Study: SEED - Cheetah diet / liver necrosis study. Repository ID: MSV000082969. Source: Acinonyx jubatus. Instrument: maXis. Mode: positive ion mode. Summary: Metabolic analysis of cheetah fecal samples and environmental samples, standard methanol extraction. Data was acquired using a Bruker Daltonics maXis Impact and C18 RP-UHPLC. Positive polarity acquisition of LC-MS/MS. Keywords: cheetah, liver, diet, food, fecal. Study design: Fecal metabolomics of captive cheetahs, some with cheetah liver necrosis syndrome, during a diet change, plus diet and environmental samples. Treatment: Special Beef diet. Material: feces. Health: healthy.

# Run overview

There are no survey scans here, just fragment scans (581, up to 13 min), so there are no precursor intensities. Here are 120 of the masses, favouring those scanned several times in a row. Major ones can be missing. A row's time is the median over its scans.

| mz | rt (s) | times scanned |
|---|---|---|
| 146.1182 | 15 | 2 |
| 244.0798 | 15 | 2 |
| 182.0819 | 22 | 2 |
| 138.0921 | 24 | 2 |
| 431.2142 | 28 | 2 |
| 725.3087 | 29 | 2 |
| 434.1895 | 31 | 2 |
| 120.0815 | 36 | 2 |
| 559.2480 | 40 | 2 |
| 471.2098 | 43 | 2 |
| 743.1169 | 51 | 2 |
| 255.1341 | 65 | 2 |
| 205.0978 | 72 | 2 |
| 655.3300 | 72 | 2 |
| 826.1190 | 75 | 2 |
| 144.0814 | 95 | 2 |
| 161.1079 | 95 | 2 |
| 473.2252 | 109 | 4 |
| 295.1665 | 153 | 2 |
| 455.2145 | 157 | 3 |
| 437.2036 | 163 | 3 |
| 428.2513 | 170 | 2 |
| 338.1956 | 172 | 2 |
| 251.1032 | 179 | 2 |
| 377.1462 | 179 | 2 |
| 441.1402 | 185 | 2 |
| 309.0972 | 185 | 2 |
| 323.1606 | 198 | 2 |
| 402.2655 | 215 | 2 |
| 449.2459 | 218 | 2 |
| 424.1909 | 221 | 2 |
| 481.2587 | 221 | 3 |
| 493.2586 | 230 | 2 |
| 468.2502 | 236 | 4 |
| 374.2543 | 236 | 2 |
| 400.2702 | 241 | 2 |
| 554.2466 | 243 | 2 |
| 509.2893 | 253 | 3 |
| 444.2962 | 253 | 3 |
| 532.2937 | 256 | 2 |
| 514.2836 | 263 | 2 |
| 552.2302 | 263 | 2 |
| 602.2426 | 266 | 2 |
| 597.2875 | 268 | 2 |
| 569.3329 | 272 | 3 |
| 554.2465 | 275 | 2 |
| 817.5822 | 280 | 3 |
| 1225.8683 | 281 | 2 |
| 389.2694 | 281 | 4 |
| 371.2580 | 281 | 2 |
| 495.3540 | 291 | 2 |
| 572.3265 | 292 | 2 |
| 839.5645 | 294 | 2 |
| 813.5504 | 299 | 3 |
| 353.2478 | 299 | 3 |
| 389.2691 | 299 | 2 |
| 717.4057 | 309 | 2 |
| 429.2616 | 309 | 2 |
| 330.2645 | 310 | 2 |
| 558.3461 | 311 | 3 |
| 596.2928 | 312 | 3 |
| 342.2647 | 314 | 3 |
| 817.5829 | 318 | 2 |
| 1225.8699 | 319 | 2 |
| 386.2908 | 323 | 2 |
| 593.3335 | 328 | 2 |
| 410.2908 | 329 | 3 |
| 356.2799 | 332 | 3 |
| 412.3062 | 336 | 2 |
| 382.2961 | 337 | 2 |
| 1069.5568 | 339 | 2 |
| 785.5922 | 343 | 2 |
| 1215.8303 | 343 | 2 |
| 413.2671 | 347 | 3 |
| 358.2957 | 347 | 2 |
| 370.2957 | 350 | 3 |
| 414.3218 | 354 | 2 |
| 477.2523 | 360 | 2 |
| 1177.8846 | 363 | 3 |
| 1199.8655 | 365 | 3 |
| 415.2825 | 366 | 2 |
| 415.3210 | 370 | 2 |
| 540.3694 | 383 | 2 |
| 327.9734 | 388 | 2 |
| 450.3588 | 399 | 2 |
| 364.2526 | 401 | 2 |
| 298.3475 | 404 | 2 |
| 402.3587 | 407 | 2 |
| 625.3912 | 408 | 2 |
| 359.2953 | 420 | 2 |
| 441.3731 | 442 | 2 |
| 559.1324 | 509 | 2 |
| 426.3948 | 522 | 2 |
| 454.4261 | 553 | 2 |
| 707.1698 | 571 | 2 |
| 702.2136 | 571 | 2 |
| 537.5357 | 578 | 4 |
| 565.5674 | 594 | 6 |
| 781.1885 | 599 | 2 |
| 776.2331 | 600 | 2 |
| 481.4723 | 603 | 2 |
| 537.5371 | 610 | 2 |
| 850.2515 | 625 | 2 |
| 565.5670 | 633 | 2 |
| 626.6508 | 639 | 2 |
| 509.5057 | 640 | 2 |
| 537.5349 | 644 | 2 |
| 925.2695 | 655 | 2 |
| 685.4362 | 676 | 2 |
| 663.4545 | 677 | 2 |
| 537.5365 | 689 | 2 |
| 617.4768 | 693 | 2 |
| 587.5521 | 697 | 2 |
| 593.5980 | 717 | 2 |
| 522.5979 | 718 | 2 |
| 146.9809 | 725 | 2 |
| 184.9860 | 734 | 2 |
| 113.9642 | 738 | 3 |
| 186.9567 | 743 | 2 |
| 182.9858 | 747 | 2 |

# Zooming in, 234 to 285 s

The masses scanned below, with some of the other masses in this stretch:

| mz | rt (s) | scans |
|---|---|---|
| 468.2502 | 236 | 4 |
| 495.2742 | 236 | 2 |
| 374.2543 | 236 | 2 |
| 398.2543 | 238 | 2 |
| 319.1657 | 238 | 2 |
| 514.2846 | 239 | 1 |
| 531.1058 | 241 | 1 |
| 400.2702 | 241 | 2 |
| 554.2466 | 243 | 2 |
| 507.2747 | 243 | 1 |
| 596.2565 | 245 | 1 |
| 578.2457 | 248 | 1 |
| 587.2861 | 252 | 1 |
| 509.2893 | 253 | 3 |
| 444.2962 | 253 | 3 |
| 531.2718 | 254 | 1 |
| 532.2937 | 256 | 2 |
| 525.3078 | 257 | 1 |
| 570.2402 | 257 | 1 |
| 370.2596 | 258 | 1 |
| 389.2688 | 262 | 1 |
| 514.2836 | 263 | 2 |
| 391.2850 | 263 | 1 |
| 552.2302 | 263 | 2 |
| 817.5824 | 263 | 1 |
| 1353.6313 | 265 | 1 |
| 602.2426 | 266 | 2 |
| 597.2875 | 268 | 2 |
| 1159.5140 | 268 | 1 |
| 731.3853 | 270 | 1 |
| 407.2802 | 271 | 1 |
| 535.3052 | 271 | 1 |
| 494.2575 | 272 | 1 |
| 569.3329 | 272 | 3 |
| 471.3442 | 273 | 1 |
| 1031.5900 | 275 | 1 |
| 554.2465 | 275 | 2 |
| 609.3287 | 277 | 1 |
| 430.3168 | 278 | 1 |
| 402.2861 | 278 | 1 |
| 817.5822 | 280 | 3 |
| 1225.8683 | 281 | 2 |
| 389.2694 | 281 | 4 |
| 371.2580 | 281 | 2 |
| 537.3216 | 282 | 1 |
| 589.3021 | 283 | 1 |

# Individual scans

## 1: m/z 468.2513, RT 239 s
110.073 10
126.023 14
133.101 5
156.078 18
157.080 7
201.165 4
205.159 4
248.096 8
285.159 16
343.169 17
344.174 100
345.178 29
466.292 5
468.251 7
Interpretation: Tentative composition C26H34N3O5+. This spectrum alone may not be enough to confirm it.
Peak assignments:
- 110.073 C5H8N3+
- 156.078 C6H10N3O2+
- 205.159 C14H21O+
- 285.159 C14H23NO5+•
- 343.169 C24H23O2+
- 344.174 C19H24N2O4+•
- 468.251 precursor

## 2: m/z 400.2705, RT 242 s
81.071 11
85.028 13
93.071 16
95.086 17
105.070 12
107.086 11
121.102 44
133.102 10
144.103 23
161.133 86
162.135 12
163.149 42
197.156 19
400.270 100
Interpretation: Ion C21H38NO6+, likely [M+H]+ of C21H37NO6; structure open.
Peak assignments:
- 81.071 C6H9+
- 85.028 C4H5O2+
- 93.071 C7H9+
- 95.086 C7H11+
- 105.070 C8H9+
- 107.086 C8H11+
- 121.102 C9H13+
- 133.102 C10H13+
- 144.103 C7H14NO2+
- 161.133 C12H17+
- 163.149 C12H19+
- 400.270 precursor

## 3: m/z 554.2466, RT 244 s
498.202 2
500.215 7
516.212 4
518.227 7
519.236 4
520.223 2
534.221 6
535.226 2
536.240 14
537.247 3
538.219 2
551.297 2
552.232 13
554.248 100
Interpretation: Precursor loses 2 H2O to 518.227, 3 H2O to 500.215.

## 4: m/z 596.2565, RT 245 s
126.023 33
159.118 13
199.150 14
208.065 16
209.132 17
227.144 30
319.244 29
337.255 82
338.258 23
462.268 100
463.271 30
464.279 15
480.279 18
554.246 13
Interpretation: Tentatively 3-Sulfocholyltaurine, CC(CCC(=O)NCCS(=O)(=O)O)C1CCC2C3C(O)CC4CC(OS(=O)(=O)O)CCC4(C)C3CC(O)C12C or a related isomer (C26H45NO10S2, [M+H]+). Likely class: Steroids and steroid derivatives.
Ranked candidates for C26H45NO10S2 [M+H]+:
- 3-Sulfocholyltaurine, CC(CCC(=O)NCCS(=O)(=O)O)C1CCC2C3C(O)CC4CC(OS(=O)(=O)O)CCC4(C)C3CC(O)C12C (40%)
- CC(CCC(=O)NCCS(=O)(=O)O)C1CCC2C3C(OS(=O)(=O)O)CC4CC(O)CCC4(C)C3CC(O)C12C (13%)
- CC(CCC(=O)NCCS(=O)(=O)O)C1CCC2C3C(OS(=O)(=O)O)C(O)C4CC(O)CCC4(C)C3CCC12C (6%)
- other (41%)
Peak assignments:
- 126.023 C2H8NO3S+
- 159.118 C12H15+
- 199.150 C15H19+
- 208.065 C7H14NO4S+
- 209.132 C16H17+
- 227.144 C16H19O+
- 319.244 C24H31+
- 337.255 C24H33O+
- 554.246 C24H44NO9S2+ loss of C2H2O

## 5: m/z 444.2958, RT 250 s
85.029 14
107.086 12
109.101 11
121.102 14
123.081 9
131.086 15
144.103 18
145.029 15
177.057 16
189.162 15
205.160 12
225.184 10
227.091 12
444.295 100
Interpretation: Tentative composition C23H42NO7+. This scan alone may not settle the call.
Peak assignments:
- 85.029 C4H5O2+
- 107.086 C8H11+
- 109.101 C8H13+
- 121.102 C9H13+
- 123.081 C8H11O+
- 131.086 C10H11+
- 144.103 C7H14NO2+
- 145.029 C9H5O2+
- 177.057 C13H7N+•
- 205.160 C14H21O+
- 227.091 C11H15O5+
- 444.295 precursor

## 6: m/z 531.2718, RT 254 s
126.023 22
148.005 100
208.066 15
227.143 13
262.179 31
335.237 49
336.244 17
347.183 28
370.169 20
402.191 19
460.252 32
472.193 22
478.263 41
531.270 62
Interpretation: Ion C23H44N2NaO8S+, likely [M+Na]+ of C23H44N2O8S; structure open. This scan alone may not settle the call.
Ranked candidates for C23H44N2O8S [M+Na]+:
- C[N+](C)(C)CC(CC(=O)[O-])OC(=O)CCCCCCCCCCCCC(=O)NCCS(=O)(=O)O (in silico) (14%)
- other (86%)
Peak assignments:
- 126.023 C2H8NO3S+
- 148.005 C2H7NNaO3S+
- 208.066 C7H14NO4S+
- 227.143 C16H19O+
- 262.179 C14H25NNaO2+
- 370.169 C16H29NNaO5S+ loss of C7H15NO3
- 460.252 C23H40O7S+•
- 531.270 precursor

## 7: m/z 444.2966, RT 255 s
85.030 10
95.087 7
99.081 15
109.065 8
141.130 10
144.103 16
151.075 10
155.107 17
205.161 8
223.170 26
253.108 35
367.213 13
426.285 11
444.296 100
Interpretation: Tentative composition C23H42NO7+.
Peak assignments:
- 95.087 C7H11+
- 99.081 C6H11O+
- 109.065 C7H9O+
- 144.103 C7H14NO2+
- 151.075 C9H11O2+
- 155.107 C9H15O2+
- 223.170 C14H23O2+
- 367.213 C20H31O6+
- 426.285 C23H40NO6+ loss of H2O
- 444.296 precursor

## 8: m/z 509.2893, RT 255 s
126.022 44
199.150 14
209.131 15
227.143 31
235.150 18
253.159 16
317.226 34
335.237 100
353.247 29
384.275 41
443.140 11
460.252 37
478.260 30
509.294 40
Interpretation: Comes out with scan 6, and together they fit one molecule, C23H44N2O8S, as [M+Na]+ there and [M+H]+ here. That would make the ion C23H45N2O8S+.
Ranked candidates for C23H44N2O8S [M+H]+:
- C[N+](C)(C)CC(CC(=O)[O-])OC(=O)CCCCCCCCCCCCC(=O)NCCS(=O)(=O)O (in silico) (18%)
- other (82%)
Peak assignments:
- 199.150 C15H19+
- 209.131 C11H17N2O2+
- 227.143 C16H19O+
- 317.226 C16H33N2O2S+ loss of C7H12O6
- 335.237 C16H35N2O3S+ loss of C7H10O5
- 353.247 C16H37N2O4S+ loss of C7H8O4
- 384.275 C21H38NO5+ loss of C2H7NO3S

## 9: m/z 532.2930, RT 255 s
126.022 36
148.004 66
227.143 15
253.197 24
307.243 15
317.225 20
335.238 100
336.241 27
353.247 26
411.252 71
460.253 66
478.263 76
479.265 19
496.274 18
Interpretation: Tentative composition C26H46NO8S+.
Peak assignments:
- 126.022 C2H8NO3S+
- 227.143 C16H19O+
- 253.197 C19H25+
- 307.243 C23H31+
- 335.238 C24H31O+
- 460.253 C26H38NO4S+
- 478.263 C26H40NO5S+ loss of 3 H2O
- 496.274 C26H42NO6S+ loss of 2 H2O

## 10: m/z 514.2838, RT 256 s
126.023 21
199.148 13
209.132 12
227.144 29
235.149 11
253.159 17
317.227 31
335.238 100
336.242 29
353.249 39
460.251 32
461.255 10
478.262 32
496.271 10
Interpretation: Likely 7-oxo-taurodeoxycholate, CC(CCC(=O)NCCS(=O)(=O)O)C1CCC2C3C(=O)CC4CC(O)CCC4(C)C3CC(O)C12C (C26H43NO7S, [M+H]+). Likely class: Steroids and steroid derivatives.
Ranked candidates for C26H43NO7S [M+H]+:
- 7-oxo-taurodeoxycholate, CC(CCC(=O)NCCS(=O)(=O)O)C1CCC2C3C(=O)CC4CC(O)CCC4(C)C3CC(O)C12C (70%)
- other (30%)
Peak assignments:
- 126.023 C2H8NO3S+
- 199.148 C15H19+
- 209.132 C16H17+
- 227.144 C16H19O+
- 235.149 C18H19+
- 253.159 C18H21O+
- 317.227 C24H29+
- 335.238 C24H31O+
- 353.249 C24H33O2+
- 478.262 C26H40NO5S+ loss of 2 H2O

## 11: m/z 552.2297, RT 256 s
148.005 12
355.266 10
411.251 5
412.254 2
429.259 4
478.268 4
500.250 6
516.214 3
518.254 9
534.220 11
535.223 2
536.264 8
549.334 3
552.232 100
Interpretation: Precursor loses H2O to 534.220.

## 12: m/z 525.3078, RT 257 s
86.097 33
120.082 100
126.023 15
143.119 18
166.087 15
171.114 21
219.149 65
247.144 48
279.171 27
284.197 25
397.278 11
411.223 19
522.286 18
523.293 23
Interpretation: Ion C29H41N4O5+, likely [M+H]+ of C29H40N4O5; structure open.
Ranked candidates for C29H40N4O5 [M+H]+:
- CC(C)CC(NC(=O)C(NC(=O)C(N)Cc1ccccc1)C(C)C)C(=O)NC(Cc1ccccc1)C(=O)O (in silico) (8%)
- CCC(C)C(NC(=O)C(NC(=O)C(N)Cc1ccccc1)C(C)C)C(=O)NC(Cc1ccccc1)C(=O)O (in silico) (3%)
- other (89%)
Peak assignments:
- 86.097 C5H12N+
- 120.082 C8H10N+
- 143.119 C7H15N2O+
- 166.087 C9H12NO2+
- 171.114 C8H15N2O2+
- 247.144 C14H19N2O2+
- 279.171 C15H23N2O3+
- 284.197 C14H26N3O3+
- 397.278 C26H37O3+ loss of C3H4N4O2
- 411.223 C28H29NO2+•

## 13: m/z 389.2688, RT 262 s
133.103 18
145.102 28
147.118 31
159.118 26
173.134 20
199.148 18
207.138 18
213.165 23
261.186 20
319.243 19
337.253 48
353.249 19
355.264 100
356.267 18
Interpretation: Ion formula C24H37O4+; adduct and structure open. Likely class: Steroids and steroid derivatives.
Peak assignments:
- 133.103 C10H13+
- 145.102 C11H13+
- 147.118 C11H15+
- 159.118 C12H15+
- 173.134 C13H17+
- 199.148 C15H19+ loss of C9H18O4
- 207.138 C13H19O2+ loss of C11H18O2
- 213.165 C16H21+ loss of C8H16O4
- 261.186 C17H25O2+ loss of C7H12O2
- 353.249 C24H33O2+ loss of 2 H2O

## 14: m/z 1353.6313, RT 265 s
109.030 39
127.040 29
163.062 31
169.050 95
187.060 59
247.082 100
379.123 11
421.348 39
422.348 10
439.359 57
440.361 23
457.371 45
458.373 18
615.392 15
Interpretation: Ion C63H101O31+, likely [M+H]+ of C63H100O31; structure open. Likely class: Organooxygen compounds.
Ranked candidates for C63H100O31 [M+H]+:
- CC(=O)OCC1OC(OC2C(O)COC(OC3C(O)C(C)(C)CC4C5=CCC6C7(C)CCC(OC8OC(C(=O)O)C(O)C(O)C8OC8OC(CO)C(O)C(O)C8OC8OC(CO)C(O)C(O)C8O)C(C)(CO)C7CCC6(C)C5(C)CCC43C)C2O)C(O)C(O)C1OC(C)=O (in silico) (7%)
- CC(=O)OCC1OC(OC2C(O)COC(OC3C(O)C(C)(C)CC4C5=CCC6C7(C)CCC(OC8OC(C(=O)O)C(O)C(O)C8OC8OC(CO)C(O)C(O)C8OC8OC(CO)C(O)C(O)C8O)C(C)(CO)C7CCC6(C)C5(C)CCC43C)C2O)C(O)C(OC(C)=O)C1O (in silico) (5%)
- other (88%)
Peak assignments:
- 109.030 C6H5O2+
- 127.040 C6H7O3+
- 163.062 C6H11O5+
- 169.050 C8H9O4+
- 187.060 C8H11O5+
- 247.082 C10H15O7+
- 421.348 C30H45O+
- 439.359 C30H47O2+
- 457.371 C30H49O3+

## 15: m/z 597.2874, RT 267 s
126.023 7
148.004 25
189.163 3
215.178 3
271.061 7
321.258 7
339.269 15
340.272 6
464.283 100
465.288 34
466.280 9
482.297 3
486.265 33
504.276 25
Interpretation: [M+NH4]+ of C26H45NO9S2; probably taurodeoxycholic acid 3-sulfate, CC(CCC(=O)NCCS(=O)(=O)O)C1CCC2C3CCC4CC(OS(=O)(=O)O)CCC4(C)C3CC(O)C12C or a near isomer. Likely class: Steroids and steroid derivatives.
Ranked candidates for C26H45NO9S2 [M+NH4]+:
- taurodeoxycholic acid 3-sulfate, CC(CCC(=O)NCCS(=O)(=O)O)C1CCC2C3CCC4CC(OS(=O)(=O)O)CCC4(C)C3CC(O)C12C (46%)
- Taurochenodeoxycholic acid 3-sulfate, CC(CCC(=O)NCCS(=O)(=O)O)C1CCC2C3C(O)CC4CC(OS(=O)(=O)O)CCC4(C)C3CCC12C (21%)
- Taurochenodeoxycholic acid 7-sulfate, CC(CCC(=O)NCCS(=O)(=O)O)C1CCC2C3C(OS(=O)(=O)O)CC4CC(O)CCC4(C)C3CCC12C (4%)
- other (29%)
Peak assignments:
- 126.023 C2H8NO3S+
- 339.269 C24H35O+
- 504.276 C25H44O8S+•

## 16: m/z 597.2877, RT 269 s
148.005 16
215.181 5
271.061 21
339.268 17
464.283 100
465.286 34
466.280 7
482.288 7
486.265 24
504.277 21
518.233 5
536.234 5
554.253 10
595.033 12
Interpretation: [M+NH4]+ of C26H45NO9S2; probably taurodeoxycholic acid 3-sulfate, CC(CCC(=O)NCCS(=O)(=O)O)C1CCC2C3CCC4CC(OS(=O)(=O)O)CCC4(C)C3CC(O)C12C or a near isomer. Likely class: Steroids and steroid derivatives.
Ranked candidates for C26H45NO9S2 [M+NH4]+:
- taurodeoxycholic acid 3-sulfate, CC(CCC(=O)NCCS(=O)(=O)O)C1CCC2C3CCC4CC(OS(=O)(=O)O)CCC4(C)C3CC(O)C12C (45%)
- Taurochenodeoxycholic acid 3-sulfate, CC(CCC(=O)NCCS(=O)(=O)O)C1CCC2C3C(O)CC4CC(OS(=O)(=O)O)CCC4(C)C3CCC12C (21%)
- Taurochenodeoxycholic acid 7-sulfate, CC(CCC(=O)NCCS(=O)(=O)O)C1CCC2C3C(OS(=O)(=O)O)CC4CC(O)CCC4(C)C3CCC12C (4%)
- other (30%)
Peak assignments:
- 215.181 C16H23+
- 339.268 C24H35O+
- 466.280 C25H40NO7+
- 504.277 C25H44O8S+•
- 536.234 C24H42NO8S2+ loss of C2H7NO

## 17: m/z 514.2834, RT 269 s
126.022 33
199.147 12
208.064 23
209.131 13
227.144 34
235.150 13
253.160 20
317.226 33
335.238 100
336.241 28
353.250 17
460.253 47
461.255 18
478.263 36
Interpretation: [M+H]+ of C26H43NO7S; best candidate, uncertain: 7-oxo-taurodeoxycholate, CC(CCC(=O)NCCS(=O)(=O)O)C1CCC2C3C(=O)CC4CC(O)CCC4(C)C3CC(O)C12C. Likely class: Steroids and steroid derivatives.
Ranked candidates for C26H43NO7S [M+H]+:
- 7-oxo-taurodeoxycholate, CC(CCC(=O)NCCS(=O)(=O)O)C1CCC2C3C(=O)CC4CC(O)CCC4(C)C3CC(O)C12C (52%)
- other (48%)
Peak assignments:
- 126.022 C2H8NO3S+
- 208.064 C7H14NO4S+
- 227.144 C16H19O+
- 235.150 C18H19+
- 253.160 C18H21O+
- 317.226 C24H29+
- 335.238 C24H31O+
- 353.250 C24H33O2+
- 460.253 C26H38NO4S+ loss of 3 H2O
- 478.263 C26H40NO5S+ loss of 2 H2O

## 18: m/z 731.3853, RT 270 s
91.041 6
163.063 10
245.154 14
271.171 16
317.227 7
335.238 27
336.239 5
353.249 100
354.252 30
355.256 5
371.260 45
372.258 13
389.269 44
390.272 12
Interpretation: Ion C36H59O15+, likely [M+H]+ of C36H58O15; structure open.
Ranked candidates for C36H58O15 [M+H]+:
- CC(CCC(=O)O)C1CCC2C3C(O)CC4CC(OC5OC(CO)C(OC6OC(CO)C(O)C(O)C6O)C(O)C5O)CCC4(C)C3CC(=O)C12C (in silico) (7%)
- CC(CCC(=O)OC1OC(COC2OC(CO)C(O)C(O)C2O)C(O)C(O)C1O)C1CCC2C3C(=O)CC4CC(O)CCC4(C)C3CC(O)C12C (in silico) (4%)
- other (89%)
Peak assignments:
- 245.154 C16H21O2+
- 271.171 C18H23O2+
- 317.227 C24H29+
- 335.238 C24H31O+
- 353.249 C24H33O2+
- 371.260 C24H35O3+
- 389.269 C24H37O4+

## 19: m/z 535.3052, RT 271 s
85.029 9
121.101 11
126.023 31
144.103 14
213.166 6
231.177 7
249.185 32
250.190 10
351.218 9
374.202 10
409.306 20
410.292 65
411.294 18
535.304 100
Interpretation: Tentative composition C25H47N2O8S+.
Ranked candidates for C25H46N2O8S [M+H]+:
- C[N+](C)(C)CC(CC(=O)[O-])OC(=O)CCCCCCCC=CCCCCCC(=O)NCCS(=O)(=O)O (in silico) (22%)
- other (78%)
Peak assignments:
- 85.029 C4H5O2+
- 121.101 C9H13+
- 126.023 C2H8NO3S+
- 144.103 C7H14NO2+
- 213.166 C16H21+
- 231.177 C16H23O+
- 249.185 C16H25O2+
- 351.218 C20H31O5+
- 374.202 C18H32NO5S+ loss of C7H15NO3
- 409.306 C23H41N2O4+ loss of C2H6O4S
- 410.292 C23H40NO5+ loss of C2H7NO3S
- 535.304 precursor

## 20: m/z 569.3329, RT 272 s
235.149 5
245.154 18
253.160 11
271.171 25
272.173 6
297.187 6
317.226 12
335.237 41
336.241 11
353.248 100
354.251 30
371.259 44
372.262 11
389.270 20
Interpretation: Ion C30H49O10+, likely [M+H]+ of C30H48O10; structure open. Some main peaks are unassigned, so the spectrum may be mixed.

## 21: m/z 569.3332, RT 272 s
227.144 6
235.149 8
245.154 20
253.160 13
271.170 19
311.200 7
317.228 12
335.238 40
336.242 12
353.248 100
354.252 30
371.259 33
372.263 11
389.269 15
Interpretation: Ion C30H49O10+, likely [M+H]+ of C30H48O10; structure open. Some main peaks are unassigned, so the spectrum may be mixed.

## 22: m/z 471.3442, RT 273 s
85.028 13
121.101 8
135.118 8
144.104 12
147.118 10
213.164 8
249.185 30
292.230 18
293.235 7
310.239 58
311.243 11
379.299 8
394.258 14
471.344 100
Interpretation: Tentative composition C25H47N2O6+.
Peak assignments:
- 85.028 C4H5O2+
- 121.101 C9H13+
- 135.118 C10H15+
- 147.118 C11H15+
- 213.164 C16H21+
- 249.185 C16H25O2+
- 292.230 C18H30NO2+ loss of C7H17NO4
- 310.239 C18H32NO3+ loss of C7H15NO3
- 379.299 C22H39N2O3+ loss of C3H8O3
- 471.344 precursor

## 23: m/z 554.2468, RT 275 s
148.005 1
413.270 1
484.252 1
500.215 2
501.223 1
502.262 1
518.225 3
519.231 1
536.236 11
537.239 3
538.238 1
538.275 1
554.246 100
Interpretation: Precursor loses H2O to 536.236, 3 H2O to 500.215.

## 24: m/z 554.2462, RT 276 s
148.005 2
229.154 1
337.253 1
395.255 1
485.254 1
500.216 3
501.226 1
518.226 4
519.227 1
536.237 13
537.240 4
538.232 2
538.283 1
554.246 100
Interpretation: Precursor loses H2O to 536.237, 2 H2O to 518.226, 3 H2O to 500.216.

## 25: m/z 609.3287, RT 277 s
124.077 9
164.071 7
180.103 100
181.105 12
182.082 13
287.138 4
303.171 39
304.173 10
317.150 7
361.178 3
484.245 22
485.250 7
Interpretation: Ion C33H45N4O7+, likely [M+H]+ of C33H44N4O7; structure open. Likely class: Tetrapyrroles and derivatives.
Peak assignments:
- 164.071 C9H10NO2+
- 180.103 C10H14NO2+
- 182.082 C9H12NO3+
- 303.171 C17H23N2O3+
- 317.150 C17H21N2O4+
- 484.245 C26H34N3O6+ loss of C7H11NO

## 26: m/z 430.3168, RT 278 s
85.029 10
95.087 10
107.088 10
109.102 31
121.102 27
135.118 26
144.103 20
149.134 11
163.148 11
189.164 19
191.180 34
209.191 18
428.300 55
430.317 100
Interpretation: By mass alone: 163.148 C12H19+, 149.134 C11H17+, 144.103 C7H14NO2+, 135.118 C10H15+, 121.102 C9H13+, 109.102 C8H13+, 85.029 C4H5O2+.

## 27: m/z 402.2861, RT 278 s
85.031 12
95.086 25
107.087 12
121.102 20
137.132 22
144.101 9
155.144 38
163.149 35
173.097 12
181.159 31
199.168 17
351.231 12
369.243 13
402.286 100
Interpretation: Ion C21H40NO6+, likely [M+H]+ of C21H39NO6; structure open.
Peak assignments:
- 95.086 C7H11+
- 107.087 C8H11+
- 121.102 C9H13+
- 137.132 C10H17+
- 155.144 C10H19O+
- 163.149 C12H19+
- 173.097 C12H13O+
- 181.159 C12H21O+
- 402.286 precursor

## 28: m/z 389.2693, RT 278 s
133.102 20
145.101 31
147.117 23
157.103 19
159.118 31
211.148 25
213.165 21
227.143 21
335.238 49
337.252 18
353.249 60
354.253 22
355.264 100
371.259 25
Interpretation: Ion formula C24H37O4+; adduct and structure open. Likely class: Steroids and steroid derivatives.
Peak assignments:
- 133.102 C10H13+
- 145.101 C11H13+
- 147.117 C11H15+
- 157.103 C12H13+
- 159.118 C12H15+
- 211.148 C16H19+ loss of C8H18O4
- 213.165 C16H21+ loss of C8H16O4
- 227.143 C16H19O+ loss of C8H18O3
- 335.238 C24H31O+ loss of 3 H2O
- 353.249 C24H33O2+ loss of 2 H2O
- 371.259 C24H35O3+ loss of H2O

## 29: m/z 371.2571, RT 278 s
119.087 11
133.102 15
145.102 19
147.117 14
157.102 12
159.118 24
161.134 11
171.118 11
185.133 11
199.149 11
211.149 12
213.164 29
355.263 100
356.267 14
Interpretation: Ion formula C24H35O3+; adduct and structure open. Likely class: Steroids and steroid derivatives.
Peak assignments:
- 119.087 C9H11+
- 133.102 C10H13+
- 145.102 C11H13+
- 147.117 C11H15+
- 157.102 C12H13+
- 159.118 C12H15+
- 161.134 C12H17+
- 171.118 C13H15+
- 185.133 C14H17+ loss of C10H18O3
- 199.149 C15H19+ loss of C9H16O3
- 211.149 C16H19+ loss of C8H16O3
- 213.164 C16H21+ loss of C8H14O3

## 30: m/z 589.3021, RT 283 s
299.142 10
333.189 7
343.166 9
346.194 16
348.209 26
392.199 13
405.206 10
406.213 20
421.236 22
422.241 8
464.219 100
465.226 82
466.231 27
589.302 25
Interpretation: Ion C33H41N4O6+, likely [M+H]+ of C33H40N4O6; structure open. Likely class: Tetrapyrroles and derivatives.
Ranked candidates for C33H40N4O6 [M+H]+:
- CC=C1C(=CC2=NC(=Cc3[nH]c(CC4NC(=O)C(CC)=C4C)c(C)c3CCC(=O)O)C(CCC(=O)O)=C2C)NC(=O)C1C (in silico) (13%)
- other (87%)
Peak assignments:
- 343.166 C19H23N2O4+
- 346.194 C22H24N3O+
- 348.209 C22H26N3O+
- 392.199 C23H26N3O3+ loss of C10H15NO3
- 406.213 C24H28N3O3+ loss of C9H13NO3
- 421.236 C22H33N2O6+ loss of C11H8N2
- 464.219 C26H30N3O5+ loss of C7H11NO
- 465.226 C26H31N3O5+•
- 589.302 precursor

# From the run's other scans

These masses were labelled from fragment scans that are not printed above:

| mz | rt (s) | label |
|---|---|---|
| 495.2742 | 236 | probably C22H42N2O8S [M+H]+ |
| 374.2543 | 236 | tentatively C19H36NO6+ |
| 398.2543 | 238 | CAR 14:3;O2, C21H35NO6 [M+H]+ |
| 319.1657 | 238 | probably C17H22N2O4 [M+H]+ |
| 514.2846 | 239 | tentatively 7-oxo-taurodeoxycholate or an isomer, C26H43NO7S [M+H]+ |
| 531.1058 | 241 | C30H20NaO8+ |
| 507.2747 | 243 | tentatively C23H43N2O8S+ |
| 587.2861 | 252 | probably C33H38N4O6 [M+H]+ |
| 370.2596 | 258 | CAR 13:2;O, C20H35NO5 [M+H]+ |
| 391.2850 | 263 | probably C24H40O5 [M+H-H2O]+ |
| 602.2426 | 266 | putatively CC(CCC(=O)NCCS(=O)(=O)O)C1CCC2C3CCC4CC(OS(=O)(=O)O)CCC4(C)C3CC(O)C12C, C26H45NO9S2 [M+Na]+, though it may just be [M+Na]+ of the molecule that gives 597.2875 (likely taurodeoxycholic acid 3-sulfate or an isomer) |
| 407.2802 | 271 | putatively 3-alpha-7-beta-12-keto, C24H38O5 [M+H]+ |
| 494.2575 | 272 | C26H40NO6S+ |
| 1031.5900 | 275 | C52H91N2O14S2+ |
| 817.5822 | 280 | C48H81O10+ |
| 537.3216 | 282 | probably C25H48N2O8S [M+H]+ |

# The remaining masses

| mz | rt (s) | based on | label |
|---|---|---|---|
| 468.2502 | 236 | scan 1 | tentatively C26H34N3O5+ |
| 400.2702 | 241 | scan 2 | probably C21H37NO6 [M+H]+ |
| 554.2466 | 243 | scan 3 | unassigned |
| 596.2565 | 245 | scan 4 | tentatively 3-Sulfocholyltaurine or an isomer, C26H45NO10S2 [M+H]+ |
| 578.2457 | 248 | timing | probably [M+H-H2O]+ of the molecule that gives 596.2565 (tentatively 3-Sulfocholyltaurine or an isomer) |
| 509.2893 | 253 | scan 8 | probably C23H44N2O8S [M+H]+ |
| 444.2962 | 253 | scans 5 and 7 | tentatively C23H42NO7+ |
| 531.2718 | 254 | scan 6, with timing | probably [M+Na]+ of the molecule that gives 509.2893 (C23H44N2O8S) |
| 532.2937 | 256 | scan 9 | tentatively C26H46NO8S+ |
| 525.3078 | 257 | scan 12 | probably C29H40N4O5 [M+H]+ |
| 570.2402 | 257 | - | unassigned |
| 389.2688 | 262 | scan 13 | C24H37O4+ |
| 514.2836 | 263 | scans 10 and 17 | likely 7-oxo-taurodeoxycholate, C26H43NO7S [M+H]+ |
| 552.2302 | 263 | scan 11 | unassigned |
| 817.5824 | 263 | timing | probably [2M+H]+ of the molecule that gives 391.2850 (C24H40O5) |
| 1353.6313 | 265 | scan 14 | probably C63H100O31 [M+H]+ |
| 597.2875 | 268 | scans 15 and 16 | likely taurodeoxycholic acid 3-sulfate or an isomer, C26H45NO9S2 [M+NH4]+ |
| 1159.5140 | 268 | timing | probably [2M+H]+ of the molecule that gives 597.2875 (likely taurodeoxycholic acid 3-sulfate or an isomer) |
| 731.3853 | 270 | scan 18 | probably C36H58O15 [M+H]+ |
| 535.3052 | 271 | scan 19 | tentatively C25H47N2O8S+ |
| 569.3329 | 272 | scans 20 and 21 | probably C30H48O10 [M+H]+ (the spectrum may be mixed) |
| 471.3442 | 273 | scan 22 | tentatively C25H47N2O6+ |
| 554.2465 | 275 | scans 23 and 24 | unassigned |
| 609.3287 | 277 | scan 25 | probably C33H44N4O7 [M+H]+ |
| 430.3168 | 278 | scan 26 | unassigned |
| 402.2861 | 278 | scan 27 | probably C21H39NO6 [M+H]+ |
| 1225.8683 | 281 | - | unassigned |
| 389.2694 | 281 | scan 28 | C24H37O4+ |
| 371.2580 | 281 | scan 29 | C24H35O3+ |
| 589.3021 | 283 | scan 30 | probably C33H40N4O6 [M+H]+ |

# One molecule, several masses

- At 245 s, 2 masses probably come from one molecule, tentatively 3-Sulfocholyltaurine or an isomer (C26H45NO10S2): 596.2565 [M+H]+ and 578.2457 [M+H-H2O]+.
- At 253 s, 2 masses probably come from one molecule, C23H44N2O8S: 509.2893 [M+H]+ and 531.2718 [M+Na]+.
- At 263 s, 2 masses probably come from one molecule, C24H40O5: 391.2850 [M+H-H2O]+ and 817.5824 [2M+H]+.
- At 268 s, 2 masses probably come from one molecule, likely taurodeoxycholic acid 3-sulfate or an isomer (C26H45NO9S2): 597.2875 [M+NH4]+ and 1159.5140 [2M+H]+.